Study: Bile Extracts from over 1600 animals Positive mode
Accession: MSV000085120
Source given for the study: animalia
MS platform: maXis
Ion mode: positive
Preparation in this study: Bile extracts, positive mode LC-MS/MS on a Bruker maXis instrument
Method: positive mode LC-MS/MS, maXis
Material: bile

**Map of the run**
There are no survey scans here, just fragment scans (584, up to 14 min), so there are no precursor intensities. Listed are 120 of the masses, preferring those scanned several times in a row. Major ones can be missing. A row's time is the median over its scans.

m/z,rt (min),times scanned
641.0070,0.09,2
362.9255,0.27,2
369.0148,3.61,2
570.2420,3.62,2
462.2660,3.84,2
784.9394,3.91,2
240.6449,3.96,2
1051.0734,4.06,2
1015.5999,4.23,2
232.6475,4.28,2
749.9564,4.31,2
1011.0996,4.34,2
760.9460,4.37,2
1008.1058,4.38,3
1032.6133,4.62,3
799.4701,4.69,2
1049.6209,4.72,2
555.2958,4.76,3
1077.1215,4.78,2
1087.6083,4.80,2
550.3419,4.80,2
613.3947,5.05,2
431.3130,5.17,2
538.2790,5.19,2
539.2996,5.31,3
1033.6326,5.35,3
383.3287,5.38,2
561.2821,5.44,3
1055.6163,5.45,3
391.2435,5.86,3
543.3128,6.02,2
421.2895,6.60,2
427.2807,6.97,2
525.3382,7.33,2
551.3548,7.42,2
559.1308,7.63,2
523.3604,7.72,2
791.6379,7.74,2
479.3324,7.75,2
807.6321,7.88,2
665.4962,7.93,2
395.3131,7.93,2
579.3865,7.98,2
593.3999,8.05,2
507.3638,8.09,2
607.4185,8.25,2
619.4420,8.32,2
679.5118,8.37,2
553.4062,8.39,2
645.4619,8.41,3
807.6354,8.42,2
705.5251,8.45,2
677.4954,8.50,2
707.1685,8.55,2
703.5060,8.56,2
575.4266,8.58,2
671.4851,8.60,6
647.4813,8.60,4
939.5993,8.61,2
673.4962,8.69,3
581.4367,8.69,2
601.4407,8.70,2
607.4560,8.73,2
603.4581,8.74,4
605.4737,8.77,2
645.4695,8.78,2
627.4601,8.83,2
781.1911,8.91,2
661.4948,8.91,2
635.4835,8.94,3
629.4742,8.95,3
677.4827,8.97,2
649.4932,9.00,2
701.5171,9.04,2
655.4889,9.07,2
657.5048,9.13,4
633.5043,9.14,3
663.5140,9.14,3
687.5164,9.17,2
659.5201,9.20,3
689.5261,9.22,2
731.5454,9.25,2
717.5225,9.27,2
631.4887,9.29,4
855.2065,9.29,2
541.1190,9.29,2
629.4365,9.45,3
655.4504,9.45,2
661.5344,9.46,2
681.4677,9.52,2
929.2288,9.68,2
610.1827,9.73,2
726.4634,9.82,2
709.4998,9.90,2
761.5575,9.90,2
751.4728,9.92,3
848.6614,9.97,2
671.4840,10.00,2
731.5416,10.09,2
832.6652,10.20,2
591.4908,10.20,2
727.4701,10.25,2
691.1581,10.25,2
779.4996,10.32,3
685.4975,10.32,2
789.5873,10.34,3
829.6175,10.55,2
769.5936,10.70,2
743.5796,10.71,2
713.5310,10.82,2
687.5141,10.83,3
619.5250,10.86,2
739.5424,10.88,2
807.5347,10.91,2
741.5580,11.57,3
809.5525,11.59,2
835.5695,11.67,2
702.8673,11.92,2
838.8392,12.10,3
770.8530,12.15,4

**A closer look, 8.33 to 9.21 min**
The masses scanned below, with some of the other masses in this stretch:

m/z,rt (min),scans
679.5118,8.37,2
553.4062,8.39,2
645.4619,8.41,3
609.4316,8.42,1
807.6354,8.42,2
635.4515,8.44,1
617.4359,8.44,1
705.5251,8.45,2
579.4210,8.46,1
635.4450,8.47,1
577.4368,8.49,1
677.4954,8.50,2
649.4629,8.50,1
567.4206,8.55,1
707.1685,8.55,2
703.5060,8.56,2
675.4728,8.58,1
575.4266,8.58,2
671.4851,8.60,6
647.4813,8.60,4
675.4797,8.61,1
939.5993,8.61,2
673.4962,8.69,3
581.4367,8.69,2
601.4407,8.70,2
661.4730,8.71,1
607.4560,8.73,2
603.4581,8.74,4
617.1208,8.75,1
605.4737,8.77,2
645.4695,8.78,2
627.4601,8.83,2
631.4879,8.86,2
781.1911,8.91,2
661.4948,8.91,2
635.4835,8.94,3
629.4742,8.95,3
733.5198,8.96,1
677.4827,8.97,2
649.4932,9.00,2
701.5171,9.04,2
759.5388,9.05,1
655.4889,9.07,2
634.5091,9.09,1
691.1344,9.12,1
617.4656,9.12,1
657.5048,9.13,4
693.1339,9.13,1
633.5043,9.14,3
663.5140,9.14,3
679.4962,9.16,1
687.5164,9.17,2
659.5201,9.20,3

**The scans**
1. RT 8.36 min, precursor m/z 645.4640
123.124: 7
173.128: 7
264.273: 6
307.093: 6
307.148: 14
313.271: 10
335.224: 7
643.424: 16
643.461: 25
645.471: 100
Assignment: Ion formula probably C39H65O7+. This scan alone may not settle the call.

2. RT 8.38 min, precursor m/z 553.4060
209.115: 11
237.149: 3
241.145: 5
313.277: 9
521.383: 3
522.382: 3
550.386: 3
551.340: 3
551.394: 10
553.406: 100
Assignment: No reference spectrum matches. No formula scored well. Mass differences fit CH4O to 521.383.

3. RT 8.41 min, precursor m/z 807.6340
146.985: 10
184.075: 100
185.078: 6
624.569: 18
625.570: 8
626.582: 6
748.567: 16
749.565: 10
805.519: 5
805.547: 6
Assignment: Tentatively the lipid SM 42:5;O2 (C47H87N2O6P, [M+H]+). This scan alone may not settle the call.

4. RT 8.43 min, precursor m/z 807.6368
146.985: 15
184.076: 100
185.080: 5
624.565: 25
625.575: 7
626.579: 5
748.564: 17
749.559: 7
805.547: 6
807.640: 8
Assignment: Probably SM 42:5;O2, C47H87N2O6P, as [M+H]+. This scan alone may not settle the call.

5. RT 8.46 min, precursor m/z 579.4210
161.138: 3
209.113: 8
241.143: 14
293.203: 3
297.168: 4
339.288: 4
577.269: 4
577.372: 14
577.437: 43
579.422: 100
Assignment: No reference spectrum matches. No formula scored well. Fragments with one fitting formula: 161.138 C6H17N4O+.

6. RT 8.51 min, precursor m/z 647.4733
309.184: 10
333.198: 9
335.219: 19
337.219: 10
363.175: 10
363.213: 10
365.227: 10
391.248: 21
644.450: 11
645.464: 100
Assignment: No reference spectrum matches. Candidate ion formulas, none certain: C34H68N2O7P+ 0.65; C36H63N4O6+ 0.13. The first would be C34H67N2O7P as [M+H]+.

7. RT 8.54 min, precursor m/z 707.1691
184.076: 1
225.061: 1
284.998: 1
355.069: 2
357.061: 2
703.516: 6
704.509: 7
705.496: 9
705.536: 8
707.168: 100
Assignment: Reads as siloxane background ion. This scan alone may not settle the call.

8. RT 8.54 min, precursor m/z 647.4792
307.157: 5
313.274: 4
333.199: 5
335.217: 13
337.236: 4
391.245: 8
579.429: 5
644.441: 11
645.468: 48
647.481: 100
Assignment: Ion formula probably C37H68NaO7+. This scan alone may not settle the call.

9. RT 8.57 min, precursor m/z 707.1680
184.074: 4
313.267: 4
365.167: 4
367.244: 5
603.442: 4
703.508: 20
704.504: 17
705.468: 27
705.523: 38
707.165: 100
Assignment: Reads as siloxane background ion. This scan alone may not settle the call.

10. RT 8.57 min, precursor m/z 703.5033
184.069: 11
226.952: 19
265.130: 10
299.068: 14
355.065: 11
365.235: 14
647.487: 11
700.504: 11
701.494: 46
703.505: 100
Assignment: Ion formula probably C40H72NaO8+. Another ion of the same compound would help confirm this.

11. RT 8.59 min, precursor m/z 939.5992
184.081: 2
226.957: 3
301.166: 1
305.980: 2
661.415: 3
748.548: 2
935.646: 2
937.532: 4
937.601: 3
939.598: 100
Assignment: Ion formula probably C51H88O13P+. This scan alone may not settle the call.

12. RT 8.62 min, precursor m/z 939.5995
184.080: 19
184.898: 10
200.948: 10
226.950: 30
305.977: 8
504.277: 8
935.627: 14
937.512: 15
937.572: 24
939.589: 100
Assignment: Ion formula probably C51H88O13P+. This scan alone may not settle the call.

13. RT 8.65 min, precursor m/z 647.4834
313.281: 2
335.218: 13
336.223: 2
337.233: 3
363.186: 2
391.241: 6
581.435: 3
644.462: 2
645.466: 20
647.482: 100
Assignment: Composition C37H68NaO7+; not identified further. This scan alone may not settle the call.

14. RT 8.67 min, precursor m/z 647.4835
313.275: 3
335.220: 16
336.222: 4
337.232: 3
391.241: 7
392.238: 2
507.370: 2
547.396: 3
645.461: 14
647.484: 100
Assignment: Ion formula probably C37H68NaO7+.

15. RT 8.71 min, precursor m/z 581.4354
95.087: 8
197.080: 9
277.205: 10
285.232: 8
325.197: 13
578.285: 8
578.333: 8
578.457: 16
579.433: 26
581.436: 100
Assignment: Ion formula probably C36H62KO3+. Another ion of the same compound would help confirm this.

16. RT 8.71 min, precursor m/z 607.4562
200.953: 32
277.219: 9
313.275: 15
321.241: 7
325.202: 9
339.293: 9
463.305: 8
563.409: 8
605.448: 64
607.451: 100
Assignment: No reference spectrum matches. No formula scored well.

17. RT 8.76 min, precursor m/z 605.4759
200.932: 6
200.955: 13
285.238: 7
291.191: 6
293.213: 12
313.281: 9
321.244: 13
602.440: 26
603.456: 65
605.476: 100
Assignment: Ion formula probably C35H66NaO6+. This scan alone may not settle the call.

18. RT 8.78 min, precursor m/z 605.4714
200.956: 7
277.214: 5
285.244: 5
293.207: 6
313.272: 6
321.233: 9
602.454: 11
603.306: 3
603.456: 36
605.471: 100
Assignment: Ion formula probably C35H66NaO6+. This scan alone may not settle the call.

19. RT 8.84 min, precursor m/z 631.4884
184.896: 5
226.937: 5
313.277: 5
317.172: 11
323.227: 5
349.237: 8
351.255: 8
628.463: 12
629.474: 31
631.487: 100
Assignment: Composition C37H68NaO6+; not identified further. This scan alone may not settle the call.

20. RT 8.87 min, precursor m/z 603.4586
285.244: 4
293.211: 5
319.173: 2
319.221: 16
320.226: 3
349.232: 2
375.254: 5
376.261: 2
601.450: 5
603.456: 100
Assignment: Assigned ions: 319.221 C18H32NaO3+, 293.211 C18H29O3+, 285.244 C17H33O3+. Ion formula probably C35H64NaO6+.

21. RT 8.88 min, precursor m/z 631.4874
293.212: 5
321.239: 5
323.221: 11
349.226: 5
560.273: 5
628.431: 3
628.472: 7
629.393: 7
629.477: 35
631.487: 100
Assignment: Composition C37H68NaO6+; not identified further. This scan alone may not settle the call.

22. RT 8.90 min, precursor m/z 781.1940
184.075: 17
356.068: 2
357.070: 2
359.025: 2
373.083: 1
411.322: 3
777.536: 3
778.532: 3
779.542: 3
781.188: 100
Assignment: Reads as siloxane background ion. This scan alone may not settle the call.

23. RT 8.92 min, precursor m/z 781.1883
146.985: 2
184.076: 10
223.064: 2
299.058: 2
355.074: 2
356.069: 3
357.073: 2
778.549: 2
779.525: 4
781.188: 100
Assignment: Reads as siloxane background ion. This scan alone may not settle the call.

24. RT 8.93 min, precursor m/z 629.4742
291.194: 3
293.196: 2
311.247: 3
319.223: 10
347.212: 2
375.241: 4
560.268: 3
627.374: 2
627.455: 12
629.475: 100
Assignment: Composition C37H66NaO6+; not identified further. This scan alone may not settle the call.

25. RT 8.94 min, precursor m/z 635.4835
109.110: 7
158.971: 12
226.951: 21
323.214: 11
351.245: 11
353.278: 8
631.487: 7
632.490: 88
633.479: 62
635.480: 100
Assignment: Ion formula probably C38H67O7+. Another ion of the same compound would help confirm this. Some main peaks are unassigned, so the spectrum may be mixed.

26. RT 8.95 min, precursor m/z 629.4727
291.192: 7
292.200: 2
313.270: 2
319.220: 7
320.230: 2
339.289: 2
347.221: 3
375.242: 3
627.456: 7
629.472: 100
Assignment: Composition C37H66NaO6+; not identified further. This scan alone may not settle the call.

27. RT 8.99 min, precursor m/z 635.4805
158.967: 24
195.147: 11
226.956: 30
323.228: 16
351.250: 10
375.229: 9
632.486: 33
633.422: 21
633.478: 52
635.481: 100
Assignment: Ion formula probably C38H67O7+. Another ion of the same compound would help confirm this.

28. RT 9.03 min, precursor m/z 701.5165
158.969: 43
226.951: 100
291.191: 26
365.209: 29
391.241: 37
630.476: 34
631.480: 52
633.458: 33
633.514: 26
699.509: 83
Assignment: Ion formula probably C44H70NaO5+. Another ion of the same compound would help confirm this.

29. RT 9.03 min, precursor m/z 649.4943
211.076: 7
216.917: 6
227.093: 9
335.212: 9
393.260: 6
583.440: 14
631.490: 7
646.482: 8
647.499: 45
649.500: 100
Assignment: Ion formula probably C37H70NaO7+. Another ion of the same compound would help confirm this.

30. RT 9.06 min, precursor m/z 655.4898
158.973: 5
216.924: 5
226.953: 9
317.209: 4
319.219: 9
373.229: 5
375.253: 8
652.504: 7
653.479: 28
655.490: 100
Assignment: Ion formula probably C39H68NaO6+. Another ion of the same compound would help confirm this.

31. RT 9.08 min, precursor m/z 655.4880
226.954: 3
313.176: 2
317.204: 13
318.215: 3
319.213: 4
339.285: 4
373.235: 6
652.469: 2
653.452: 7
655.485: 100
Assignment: Ion formula probably C39H68NaO6+. Another ion of the same compound would help confirm this.

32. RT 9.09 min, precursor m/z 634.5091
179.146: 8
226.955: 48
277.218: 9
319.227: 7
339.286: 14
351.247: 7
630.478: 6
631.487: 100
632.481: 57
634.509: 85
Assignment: Ion formula probably C39H69O6+. The selected precursor is its M+1 isotope peak.

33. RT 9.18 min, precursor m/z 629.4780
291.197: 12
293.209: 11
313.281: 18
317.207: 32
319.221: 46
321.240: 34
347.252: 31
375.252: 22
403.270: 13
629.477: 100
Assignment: Ion formula probably C37H66NaO6+. This scan alone may not settle the call.

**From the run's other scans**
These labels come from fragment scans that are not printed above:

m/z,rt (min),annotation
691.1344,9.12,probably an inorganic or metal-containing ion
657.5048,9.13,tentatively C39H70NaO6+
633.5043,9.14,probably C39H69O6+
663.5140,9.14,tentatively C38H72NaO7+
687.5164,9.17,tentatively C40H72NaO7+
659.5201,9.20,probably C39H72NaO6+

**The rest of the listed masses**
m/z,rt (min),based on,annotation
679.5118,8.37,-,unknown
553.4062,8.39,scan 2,unknown
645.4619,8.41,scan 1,tentatively C39H65O7+
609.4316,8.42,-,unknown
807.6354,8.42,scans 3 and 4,"likely SM 42:5;O2, C47H87N2O6P [M+H]+"
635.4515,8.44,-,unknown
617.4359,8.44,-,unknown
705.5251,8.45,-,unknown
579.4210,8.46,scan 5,unknown
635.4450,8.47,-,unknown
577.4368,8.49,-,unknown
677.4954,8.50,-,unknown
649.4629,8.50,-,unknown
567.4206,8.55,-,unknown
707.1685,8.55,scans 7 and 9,probably a siloxane background ion
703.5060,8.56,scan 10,tentatively C40H72NaO8+
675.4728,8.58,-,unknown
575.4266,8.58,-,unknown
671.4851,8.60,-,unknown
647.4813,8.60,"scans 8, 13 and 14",tentatively C37H68NaO7+
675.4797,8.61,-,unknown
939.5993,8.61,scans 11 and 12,tentatively C51H88O13P+
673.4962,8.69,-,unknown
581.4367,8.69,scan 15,tentatively C36H62KO3+
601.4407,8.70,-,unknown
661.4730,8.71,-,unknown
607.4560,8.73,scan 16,unknown
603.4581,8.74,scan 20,tentatively C35H64NaO6+
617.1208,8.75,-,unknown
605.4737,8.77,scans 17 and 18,tentatively C35H66NaO6+
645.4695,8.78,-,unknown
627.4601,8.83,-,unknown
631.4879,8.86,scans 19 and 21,probably C37H68NaO6+
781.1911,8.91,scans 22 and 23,probably a siloxane background ion
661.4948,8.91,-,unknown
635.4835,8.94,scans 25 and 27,tentatively C38H67O7+ (the spectrum may be mixed)
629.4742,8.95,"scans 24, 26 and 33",probably C37H66NaO6+
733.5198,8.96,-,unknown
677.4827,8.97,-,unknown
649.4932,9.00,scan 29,tentatively C37H70NaO7+
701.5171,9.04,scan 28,tentatively C44H70NaO5+
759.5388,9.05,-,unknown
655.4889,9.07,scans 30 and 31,tentatively C39H68NaO6+
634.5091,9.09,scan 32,perhaps an isotope peak of C39H69O6+
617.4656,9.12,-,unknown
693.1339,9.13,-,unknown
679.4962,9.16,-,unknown